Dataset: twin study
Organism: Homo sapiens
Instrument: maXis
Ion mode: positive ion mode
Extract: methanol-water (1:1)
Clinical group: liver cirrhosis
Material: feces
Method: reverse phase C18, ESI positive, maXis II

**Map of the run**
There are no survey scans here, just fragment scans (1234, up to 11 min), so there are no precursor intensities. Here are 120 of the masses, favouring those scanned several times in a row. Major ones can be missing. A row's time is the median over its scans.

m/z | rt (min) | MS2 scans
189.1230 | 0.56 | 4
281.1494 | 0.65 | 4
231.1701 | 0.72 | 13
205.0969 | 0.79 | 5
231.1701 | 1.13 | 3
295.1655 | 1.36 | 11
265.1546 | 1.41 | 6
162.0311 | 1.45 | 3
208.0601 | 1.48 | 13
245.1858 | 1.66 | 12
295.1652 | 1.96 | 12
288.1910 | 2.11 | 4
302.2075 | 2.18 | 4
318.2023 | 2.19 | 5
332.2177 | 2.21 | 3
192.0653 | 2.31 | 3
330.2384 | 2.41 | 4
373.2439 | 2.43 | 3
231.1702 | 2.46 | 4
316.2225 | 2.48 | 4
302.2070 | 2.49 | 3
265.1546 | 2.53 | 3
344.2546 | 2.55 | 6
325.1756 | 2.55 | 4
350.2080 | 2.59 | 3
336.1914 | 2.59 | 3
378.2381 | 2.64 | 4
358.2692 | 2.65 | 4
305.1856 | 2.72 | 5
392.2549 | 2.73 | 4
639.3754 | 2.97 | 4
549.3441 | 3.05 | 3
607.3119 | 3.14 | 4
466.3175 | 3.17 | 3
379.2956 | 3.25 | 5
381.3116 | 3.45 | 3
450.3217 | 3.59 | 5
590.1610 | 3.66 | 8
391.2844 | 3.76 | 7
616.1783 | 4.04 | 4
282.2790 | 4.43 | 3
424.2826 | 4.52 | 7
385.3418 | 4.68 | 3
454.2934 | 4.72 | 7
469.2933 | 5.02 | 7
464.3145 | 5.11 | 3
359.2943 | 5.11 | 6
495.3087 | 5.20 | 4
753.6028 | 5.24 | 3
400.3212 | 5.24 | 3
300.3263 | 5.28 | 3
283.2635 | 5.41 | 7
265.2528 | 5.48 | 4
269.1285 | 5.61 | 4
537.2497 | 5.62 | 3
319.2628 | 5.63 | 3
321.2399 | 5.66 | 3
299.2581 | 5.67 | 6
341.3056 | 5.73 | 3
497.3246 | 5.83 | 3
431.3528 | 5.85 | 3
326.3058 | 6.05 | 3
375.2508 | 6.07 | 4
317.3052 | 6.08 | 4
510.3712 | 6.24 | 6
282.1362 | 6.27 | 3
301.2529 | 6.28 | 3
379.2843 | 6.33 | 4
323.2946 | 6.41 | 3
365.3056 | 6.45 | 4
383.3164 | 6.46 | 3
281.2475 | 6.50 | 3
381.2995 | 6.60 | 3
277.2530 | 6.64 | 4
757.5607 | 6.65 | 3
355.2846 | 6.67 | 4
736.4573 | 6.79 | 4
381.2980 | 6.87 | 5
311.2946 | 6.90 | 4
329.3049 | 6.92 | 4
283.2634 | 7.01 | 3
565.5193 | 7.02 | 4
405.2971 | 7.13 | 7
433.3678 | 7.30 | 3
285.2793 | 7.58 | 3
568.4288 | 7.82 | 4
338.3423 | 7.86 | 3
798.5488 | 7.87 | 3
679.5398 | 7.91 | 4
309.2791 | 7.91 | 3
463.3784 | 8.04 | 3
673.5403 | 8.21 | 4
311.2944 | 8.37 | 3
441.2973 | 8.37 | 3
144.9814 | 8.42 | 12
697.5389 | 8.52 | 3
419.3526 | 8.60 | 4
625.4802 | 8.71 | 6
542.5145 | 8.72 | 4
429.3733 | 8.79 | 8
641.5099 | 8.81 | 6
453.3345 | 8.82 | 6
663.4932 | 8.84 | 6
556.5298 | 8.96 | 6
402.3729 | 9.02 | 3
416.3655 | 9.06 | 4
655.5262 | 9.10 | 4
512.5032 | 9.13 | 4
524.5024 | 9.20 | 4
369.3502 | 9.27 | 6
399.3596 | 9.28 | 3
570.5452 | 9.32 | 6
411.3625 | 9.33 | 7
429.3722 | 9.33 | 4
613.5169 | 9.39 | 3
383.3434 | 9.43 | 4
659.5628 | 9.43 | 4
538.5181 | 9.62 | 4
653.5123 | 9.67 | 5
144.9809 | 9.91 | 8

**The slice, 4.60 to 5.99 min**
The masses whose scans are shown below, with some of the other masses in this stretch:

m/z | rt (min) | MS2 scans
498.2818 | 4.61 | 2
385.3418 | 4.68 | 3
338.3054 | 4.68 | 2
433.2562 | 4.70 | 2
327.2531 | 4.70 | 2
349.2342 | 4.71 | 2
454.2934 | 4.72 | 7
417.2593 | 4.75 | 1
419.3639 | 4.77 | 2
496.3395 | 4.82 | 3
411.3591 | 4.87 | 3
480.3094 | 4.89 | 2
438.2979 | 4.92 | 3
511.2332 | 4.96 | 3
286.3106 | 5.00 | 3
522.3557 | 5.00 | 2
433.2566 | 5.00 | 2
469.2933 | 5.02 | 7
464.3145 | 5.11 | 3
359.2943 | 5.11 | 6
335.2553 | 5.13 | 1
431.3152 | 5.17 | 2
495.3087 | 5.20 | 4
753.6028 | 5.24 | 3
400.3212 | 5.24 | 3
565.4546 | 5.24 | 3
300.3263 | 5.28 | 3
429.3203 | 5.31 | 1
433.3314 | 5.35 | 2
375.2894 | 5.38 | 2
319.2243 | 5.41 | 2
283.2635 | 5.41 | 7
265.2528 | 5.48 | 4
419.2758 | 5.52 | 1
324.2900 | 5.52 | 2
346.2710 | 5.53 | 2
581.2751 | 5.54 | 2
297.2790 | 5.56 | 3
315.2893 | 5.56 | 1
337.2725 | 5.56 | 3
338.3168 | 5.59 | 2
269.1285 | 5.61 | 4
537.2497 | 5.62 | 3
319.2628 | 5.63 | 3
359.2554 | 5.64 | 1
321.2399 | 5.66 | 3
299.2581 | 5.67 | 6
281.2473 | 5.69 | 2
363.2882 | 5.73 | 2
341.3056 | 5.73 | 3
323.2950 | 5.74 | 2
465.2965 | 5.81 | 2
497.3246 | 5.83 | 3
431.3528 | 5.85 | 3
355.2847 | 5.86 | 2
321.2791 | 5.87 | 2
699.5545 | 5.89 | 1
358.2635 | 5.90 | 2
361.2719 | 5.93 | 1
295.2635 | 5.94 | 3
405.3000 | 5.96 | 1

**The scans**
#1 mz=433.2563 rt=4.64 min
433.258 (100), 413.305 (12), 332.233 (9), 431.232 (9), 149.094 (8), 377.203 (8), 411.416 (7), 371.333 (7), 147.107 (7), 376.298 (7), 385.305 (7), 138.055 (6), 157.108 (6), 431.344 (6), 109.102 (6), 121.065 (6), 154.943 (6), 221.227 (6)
Low-mass fragments fit 157.108 C6H13N4O+, 138.055 C7H8NO2+, 121.065 C8H9O+.

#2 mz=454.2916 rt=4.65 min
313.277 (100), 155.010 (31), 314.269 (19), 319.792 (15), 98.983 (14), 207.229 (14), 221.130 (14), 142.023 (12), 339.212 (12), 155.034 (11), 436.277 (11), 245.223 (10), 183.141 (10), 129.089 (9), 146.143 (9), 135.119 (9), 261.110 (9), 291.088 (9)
Assigned ions: 155.034 C7H7O4+, 155.010 C3H8O5P+, 98.983 H4O4P+. Ion formula probably C21H45NO7P+. Much of the strong signal is not assigned to this ion.

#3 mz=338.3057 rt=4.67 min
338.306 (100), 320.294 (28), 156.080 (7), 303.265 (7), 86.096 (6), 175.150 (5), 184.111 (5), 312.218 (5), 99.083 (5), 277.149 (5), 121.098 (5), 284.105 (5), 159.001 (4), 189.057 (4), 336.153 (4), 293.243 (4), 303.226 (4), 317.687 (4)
Ranked ion formulas (unconfirmed): C21H40NO2+, score 0.91. Top candidate: [M+H]+ of C21H39NO2. Under C21H40NO2+: assigned ions: 320.294 C21H38NO+, 86.096 C5H12N+. Losses from the precursor: H2O to 320.294.

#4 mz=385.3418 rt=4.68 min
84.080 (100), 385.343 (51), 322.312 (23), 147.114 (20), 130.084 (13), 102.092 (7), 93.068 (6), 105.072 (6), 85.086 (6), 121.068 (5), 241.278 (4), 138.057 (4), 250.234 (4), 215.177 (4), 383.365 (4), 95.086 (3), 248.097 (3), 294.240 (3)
[M+H]+ of C22H44N2O3; a weak lead is Lys-C16:0, CCCCCCCCCCCCCCCC(=O)NC(CCCCN)C(=O)O or something close to it. Class: Carboxylic acids and derivatives. This scan alone may not settle the call.
Candidates for C22H44N2O3 [M+H]+, with the chance of each: Lys-C16:0, CCCCCCCCCCCCCCCC(=O)NC(CCCCN)C(=O)O: 0.20 | 2-amino-6-(hexadecanoylamino)hexanoic acid, CCCCCCCCCCCCCCCC(=O)NCCCCC(N)C(=O)O: 0.07 | not listed: 0.73

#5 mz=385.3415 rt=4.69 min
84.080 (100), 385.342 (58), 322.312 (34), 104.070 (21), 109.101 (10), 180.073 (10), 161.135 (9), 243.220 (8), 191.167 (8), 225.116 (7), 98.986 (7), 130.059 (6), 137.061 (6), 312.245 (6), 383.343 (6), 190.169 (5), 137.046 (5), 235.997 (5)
Fragments: 109.101 C8H13+, 104.070 C4H10NO2+, 84.080 C5H10N+. C22H45N2O3+; most likely C22H44N2O3 as [M+H]+. No structure assigned. Class: Carboxylic acids and derivatives.

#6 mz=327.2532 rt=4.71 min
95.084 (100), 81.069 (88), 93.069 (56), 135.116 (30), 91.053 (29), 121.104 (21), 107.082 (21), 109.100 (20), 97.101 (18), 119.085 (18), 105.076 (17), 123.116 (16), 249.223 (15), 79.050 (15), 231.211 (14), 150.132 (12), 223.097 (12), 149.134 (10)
Ion formula C19H35O4+; adduct and structure open. This scan alone may not settle the call.

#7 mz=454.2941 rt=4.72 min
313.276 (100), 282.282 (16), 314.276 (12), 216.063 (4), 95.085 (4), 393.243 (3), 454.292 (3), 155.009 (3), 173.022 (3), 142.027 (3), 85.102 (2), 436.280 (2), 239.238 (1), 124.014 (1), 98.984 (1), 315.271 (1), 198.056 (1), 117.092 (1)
Ion formula C21H45NO7P+; adduct and structure open. This scan alone may not settle the call.

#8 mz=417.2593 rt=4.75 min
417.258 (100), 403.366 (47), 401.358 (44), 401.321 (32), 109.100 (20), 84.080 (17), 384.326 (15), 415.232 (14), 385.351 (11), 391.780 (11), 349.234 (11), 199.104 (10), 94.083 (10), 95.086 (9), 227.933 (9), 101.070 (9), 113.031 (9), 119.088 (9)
Low-mass fragments fit 101.070 C4H9N2O+, 95.086 C7H11+, 84.080 C5H10N+.

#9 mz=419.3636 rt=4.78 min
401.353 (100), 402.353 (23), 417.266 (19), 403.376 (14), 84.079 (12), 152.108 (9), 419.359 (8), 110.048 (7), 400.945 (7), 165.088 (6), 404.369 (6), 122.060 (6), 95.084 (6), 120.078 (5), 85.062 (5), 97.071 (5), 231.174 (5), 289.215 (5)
Assigned ions: 231.174 C16H23O+, 122.060 C7H8NO+, 95.084 C7H11+. Ion formula probably C26H47N2O2+.

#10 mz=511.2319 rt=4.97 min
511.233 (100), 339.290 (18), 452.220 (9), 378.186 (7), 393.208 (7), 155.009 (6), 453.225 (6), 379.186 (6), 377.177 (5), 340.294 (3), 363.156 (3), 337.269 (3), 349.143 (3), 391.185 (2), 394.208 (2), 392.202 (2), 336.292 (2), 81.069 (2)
Low-mass fragments fit 81.069 C6H9+.

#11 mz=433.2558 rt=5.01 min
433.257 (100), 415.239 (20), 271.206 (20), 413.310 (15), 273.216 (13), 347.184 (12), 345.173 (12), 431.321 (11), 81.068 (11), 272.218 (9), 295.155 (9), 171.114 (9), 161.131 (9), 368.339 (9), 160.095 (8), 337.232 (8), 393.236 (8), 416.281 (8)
No annotation.

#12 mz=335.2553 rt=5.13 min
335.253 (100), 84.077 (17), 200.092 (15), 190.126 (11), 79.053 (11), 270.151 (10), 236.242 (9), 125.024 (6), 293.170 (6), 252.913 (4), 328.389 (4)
Ion formula C19H36NaO3+; adduct and structure open. Another ion of the same compound would help confirm this.

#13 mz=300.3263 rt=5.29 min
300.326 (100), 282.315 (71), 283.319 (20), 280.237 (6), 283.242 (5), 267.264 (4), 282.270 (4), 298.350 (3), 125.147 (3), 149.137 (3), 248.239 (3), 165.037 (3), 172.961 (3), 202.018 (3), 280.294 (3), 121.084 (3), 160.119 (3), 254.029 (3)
A weak lead: SPB 19:0;O, C19H41NO, [M+H]+.

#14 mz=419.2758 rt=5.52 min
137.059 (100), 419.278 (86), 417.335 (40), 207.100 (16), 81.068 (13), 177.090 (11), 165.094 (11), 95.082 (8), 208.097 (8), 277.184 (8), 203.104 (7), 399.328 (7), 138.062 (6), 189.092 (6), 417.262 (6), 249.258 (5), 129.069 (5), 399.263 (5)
Low-mass fragments fit 137.059 C8H9O2+, 129.069 C10H9+.

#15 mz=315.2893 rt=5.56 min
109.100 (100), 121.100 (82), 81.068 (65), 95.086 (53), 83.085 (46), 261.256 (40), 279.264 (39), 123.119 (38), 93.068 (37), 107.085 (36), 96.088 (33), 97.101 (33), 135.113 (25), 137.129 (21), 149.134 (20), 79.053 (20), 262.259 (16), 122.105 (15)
Ion formula probably C19H39O3+. Another ion of the same compound would help confirm this.

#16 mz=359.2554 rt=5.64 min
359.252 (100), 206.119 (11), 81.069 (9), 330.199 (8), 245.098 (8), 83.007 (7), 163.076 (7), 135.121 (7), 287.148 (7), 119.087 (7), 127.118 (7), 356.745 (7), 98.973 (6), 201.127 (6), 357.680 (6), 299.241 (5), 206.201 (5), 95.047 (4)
Ion formula probably C21H36NaO3+. Another ion of the same compound would help confirm this.

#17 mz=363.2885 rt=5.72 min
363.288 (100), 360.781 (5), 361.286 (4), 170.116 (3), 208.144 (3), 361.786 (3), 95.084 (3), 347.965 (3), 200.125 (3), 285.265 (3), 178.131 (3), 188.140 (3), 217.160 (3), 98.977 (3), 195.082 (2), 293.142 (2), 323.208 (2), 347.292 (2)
Ion formula probably C23H39O3+. This scan alone may not settle the call.

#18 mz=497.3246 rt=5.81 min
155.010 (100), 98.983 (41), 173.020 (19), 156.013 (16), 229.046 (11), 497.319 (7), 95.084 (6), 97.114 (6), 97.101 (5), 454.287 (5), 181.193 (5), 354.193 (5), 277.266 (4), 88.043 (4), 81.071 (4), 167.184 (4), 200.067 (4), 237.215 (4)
Probably LPG O-18:1, C24H49O8P, as [M+H]+. This scan alone may not settle the call.

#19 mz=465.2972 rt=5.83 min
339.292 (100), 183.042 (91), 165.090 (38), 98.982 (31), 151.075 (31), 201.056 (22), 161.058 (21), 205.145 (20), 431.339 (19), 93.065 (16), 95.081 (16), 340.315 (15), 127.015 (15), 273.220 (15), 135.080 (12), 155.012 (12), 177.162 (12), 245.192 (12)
C23H46O7P+; most likely C23H45O7P as [M+H]+. No structure assigned.

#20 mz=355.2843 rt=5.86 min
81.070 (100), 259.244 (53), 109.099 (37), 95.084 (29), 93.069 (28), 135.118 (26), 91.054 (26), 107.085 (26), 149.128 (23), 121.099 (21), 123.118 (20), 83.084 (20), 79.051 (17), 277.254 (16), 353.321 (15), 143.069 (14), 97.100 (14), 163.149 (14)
Ion formula C21H39O4+; adduct and structure open. This scan alone may not settle the call.

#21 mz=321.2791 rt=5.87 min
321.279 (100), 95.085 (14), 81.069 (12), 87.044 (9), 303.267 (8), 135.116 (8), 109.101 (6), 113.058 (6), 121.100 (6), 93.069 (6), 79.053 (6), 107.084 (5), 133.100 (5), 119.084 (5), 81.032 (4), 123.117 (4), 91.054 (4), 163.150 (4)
Peaks explained: 303.267 C21H35O+, 95.085 C7H11+, 87.044 C4H7O2+, 81.069 C6H9+. A weak lead: FA 21:3, C21H36O2, [M+H]+.

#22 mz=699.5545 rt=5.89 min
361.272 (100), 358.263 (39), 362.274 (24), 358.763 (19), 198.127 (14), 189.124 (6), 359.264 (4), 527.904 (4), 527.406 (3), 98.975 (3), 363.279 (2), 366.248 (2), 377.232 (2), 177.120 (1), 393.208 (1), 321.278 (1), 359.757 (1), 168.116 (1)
Ion formula probably C42H76NaO6+.

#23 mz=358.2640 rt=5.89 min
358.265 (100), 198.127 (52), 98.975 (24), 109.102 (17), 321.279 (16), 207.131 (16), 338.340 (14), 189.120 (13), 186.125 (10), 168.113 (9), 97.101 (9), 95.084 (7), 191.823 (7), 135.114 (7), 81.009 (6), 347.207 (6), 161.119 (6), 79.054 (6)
Low-mass fragments fit 97.101 C7H13+, 79.054 C6H7+.

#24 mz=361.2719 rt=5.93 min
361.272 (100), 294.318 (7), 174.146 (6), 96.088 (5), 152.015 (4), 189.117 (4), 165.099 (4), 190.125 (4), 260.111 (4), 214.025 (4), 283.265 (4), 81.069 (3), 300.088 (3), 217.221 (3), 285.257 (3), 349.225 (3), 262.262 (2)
Ion formula probably C23H37O3+. This scan alone may not settle the call.

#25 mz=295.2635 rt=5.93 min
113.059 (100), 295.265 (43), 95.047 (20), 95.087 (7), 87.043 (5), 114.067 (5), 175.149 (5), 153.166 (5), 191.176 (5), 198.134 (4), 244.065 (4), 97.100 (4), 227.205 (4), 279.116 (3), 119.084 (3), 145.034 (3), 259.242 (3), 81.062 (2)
Ion formula C19H35O2+; adduct and structure open. This scan alone may not settle the call.

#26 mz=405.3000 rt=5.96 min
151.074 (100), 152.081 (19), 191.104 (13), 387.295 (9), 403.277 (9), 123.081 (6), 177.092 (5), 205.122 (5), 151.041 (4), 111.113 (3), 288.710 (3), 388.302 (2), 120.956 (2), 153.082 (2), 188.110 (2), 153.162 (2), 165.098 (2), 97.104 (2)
Ion formula C25H41O4+; adduct and structure open. This scan alone may not settle the call.
Candidates for C25H40O4 [M+H]+, with the chance of each: 11'-Carboxy-gamma-chromanol, Cc1c(O)cc2c(c1C)OC(C)(CCCC(C)CCCC(C)CCC(=O)O)CC2: 0.29 | CCCCCCC(C)(C)c1cc(O)c2c(c1)OC(C)(CO)C1CCC(CO)CC21: 0.03 | not listed: 0.68

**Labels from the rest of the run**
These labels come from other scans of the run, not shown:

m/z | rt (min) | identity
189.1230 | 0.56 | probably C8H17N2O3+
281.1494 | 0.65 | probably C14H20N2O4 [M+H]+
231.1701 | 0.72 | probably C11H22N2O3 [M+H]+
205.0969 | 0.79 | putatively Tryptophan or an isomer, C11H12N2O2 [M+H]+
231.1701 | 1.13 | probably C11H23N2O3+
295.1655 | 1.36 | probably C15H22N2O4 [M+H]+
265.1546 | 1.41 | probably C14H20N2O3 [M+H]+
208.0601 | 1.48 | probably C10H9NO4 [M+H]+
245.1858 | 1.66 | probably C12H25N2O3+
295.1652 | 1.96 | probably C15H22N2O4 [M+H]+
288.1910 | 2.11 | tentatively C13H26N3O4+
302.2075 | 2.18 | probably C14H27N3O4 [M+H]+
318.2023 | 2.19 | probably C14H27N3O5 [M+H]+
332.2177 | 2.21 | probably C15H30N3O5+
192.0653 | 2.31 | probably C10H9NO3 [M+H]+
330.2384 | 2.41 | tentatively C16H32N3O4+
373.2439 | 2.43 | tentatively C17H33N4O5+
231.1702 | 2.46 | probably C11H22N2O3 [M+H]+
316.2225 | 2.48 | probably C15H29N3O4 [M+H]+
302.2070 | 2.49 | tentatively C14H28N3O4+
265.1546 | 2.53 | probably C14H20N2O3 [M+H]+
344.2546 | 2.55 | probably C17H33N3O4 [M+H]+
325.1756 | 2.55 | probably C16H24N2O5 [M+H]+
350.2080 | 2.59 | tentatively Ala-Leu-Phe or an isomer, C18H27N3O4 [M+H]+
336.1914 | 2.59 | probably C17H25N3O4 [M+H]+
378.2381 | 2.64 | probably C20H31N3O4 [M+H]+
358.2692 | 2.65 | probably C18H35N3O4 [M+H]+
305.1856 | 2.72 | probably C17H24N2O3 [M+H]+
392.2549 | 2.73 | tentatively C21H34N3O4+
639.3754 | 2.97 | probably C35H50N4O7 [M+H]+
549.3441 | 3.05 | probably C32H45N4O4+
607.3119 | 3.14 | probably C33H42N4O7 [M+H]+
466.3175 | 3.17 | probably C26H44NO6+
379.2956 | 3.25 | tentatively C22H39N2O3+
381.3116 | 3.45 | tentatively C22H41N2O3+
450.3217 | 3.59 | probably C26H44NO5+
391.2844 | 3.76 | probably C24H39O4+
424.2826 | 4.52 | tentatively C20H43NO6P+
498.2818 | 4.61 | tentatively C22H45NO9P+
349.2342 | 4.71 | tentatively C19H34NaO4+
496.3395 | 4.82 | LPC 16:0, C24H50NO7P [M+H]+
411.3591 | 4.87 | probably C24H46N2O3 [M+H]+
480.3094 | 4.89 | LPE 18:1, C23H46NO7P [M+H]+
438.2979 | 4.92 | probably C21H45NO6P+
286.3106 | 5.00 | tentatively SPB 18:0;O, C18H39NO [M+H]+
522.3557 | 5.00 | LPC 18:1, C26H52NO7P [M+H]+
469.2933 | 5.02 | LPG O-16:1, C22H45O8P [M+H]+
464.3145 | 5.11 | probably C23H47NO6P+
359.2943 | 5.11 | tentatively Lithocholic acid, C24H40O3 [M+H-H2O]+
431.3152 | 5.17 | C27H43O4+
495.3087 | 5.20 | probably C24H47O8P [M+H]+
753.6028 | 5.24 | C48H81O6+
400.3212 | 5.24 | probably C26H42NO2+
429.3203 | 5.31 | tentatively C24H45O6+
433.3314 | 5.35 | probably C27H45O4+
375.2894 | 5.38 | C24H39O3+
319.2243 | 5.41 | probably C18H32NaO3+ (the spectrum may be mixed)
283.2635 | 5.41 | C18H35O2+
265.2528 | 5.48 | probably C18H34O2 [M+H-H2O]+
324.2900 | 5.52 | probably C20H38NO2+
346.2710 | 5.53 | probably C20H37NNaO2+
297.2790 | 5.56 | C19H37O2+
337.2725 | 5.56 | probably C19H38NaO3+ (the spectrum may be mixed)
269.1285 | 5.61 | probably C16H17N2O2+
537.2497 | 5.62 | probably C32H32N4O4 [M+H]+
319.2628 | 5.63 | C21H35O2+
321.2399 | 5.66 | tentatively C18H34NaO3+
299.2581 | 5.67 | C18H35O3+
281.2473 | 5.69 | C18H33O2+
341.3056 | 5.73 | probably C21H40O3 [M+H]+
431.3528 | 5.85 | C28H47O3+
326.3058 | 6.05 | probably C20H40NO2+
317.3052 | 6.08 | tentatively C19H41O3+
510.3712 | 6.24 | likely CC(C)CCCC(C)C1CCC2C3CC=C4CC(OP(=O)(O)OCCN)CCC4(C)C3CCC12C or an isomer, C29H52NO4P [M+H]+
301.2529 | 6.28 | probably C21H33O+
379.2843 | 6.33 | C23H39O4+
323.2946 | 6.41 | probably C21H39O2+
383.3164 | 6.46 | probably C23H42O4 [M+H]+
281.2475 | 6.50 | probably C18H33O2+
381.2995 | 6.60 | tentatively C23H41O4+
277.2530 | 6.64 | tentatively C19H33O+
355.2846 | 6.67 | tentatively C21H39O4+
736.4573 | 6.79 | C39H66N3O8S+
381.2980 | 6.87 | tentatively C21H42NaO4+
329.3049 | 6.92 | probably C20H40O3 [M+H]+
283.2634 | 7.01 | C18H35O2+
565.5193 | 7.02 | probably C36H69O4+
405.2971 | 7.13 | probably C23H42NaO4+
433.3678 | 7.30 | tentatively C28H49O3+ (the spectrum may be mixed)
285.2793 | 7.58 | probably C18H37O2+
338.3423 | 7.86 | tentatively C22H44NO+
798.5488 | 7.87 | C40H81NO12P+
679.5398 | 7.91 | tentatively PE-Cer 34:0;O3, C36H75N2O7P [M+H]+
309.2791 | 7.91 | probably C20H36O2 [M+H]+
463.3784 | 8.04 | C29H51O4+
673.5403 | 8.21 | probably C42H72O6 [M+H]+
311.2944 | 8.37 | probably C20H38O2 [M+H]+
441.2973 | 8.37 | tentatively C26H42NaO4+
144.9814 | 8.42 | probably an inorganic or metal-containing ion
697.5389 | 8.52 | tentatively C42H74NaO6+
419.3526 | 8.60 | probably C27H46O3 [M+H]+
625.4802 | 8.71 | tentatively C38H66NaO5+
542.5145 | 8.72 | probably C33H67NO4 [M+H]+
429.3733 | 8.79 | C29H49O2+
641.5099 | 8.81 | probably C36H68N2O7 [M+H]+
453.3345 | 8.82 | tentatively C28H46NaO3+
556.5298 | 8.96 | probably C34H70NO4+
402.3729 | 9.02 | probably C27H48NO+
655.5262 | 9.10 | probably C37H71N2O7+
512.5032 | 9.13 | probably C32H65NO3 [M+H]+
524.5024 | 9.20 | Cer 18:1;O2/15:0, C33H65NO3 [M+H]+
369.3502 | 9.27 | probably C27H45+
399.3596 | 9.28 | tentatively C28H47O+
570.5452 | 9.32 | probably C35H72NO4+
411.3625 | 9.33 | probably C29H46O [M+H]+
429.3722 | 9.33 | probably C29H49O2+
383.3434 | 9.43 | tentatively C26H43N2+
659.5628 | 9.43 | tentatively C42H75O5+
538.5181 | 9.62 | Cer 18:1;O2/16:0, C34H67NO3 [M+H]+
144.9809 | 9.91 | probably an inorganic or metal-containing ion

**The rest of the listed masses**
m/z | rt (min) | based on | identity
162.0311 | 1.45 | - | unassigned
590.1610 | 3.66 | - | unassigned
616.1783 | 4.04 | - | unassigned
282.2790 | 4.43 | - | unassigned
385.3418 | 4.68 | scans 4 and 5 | tentatively Lys-C16:0 or an isomer, C22H44N2O3 [M+H]+
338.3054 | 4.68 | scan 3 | unassigned
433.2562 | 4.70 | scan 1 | unassigned
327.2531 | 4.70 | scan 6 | probably C19H35O4+
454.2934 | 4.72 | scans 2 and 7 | tentatively C21H45NO7P+ (the spectrum may be mixed)
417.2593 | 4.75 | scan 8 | unassigned
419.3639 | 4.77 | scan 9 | tentatively C26H47N2O2+
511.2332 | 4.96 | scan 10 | unassigned
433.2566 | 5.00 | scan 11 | unassigned
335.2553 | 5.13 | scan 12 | probably C19H36NaO3+
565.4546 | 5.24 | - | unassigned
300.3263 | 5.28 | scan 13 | tentatively SPB 19:0;O, C19H41NO [M+H]+
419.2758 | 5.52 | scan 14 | unassigned
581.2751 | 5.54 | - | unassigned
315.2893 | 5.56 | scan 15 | tentatively C19H39O3+
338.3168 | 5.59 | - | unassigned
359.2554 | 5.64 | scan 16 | tentatively C21H36NaO3+
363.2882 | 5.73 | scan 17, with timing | tentatively C23H39O3+, though it may just be [M+Na]+ of the molecule that gives 341.3056 (C21H40O3)
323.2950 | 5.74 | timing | probably [M+H-H2O]+ of the molecule that gives 341.3056 (C21H40O3)
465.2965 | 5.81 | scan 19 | probably C23H45O7P [M+H]+
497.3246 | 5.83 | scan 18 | likely LPG O-18:1, C24H49O8P [M+H]+
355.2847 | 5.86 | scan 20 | probably C21H39O4+
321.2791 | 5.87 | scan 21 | tentatively FA 21:3, C21H36O2 [M+H]+
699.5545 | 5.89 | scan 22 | tentatively C42H76NaO6+
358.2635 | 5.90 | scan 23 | unassigned
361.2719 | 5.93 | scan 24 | tentatively C23H37O3+
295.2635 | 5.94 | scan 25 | probably C19H35O2+
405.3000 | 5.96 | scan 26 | probably C25H41O4+
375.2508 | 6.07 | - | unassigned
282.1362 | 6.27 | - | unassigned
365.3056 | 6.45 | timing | probably [M+H-H2O]+ of the molecule that gives 383.3164 (C23H42O4)
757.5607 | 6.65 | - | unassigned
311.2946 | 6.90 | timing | probably [M+H-H2O]+ of the molecule that gives 329.3049 (C20H40O3)
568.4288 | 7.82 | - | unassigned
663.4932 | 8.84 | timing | probably [M+Na]+ of the molecule that gives 641.5099 (C36H68N2O7)
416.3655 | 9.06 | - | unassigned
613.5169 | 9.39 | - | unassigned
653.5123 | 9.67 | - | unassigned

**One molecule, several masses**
- At 5.73 min, 2 masses probably come from one molecule, C21H40O3: 341.3056 [M+H]+ and 323.2950 [M+H-H2O]+.
- At 6.46 min, 2 masses probably come from one molecule, C23H42O4: 383.3164 [M+H]+ and 365.3056 [M+H-H2O]+.
- At 6.92 min, 2 masses probably come from one molecule, C20H40O3: 329.3049 [M+H]+ and 311.2946 [M+H-H2O]+.
- At 8.81 min, 2 masses probably come from one molecule, C36H68N2O7: 641.5099 [M+H]+ and 663.4932 [M+Na]+.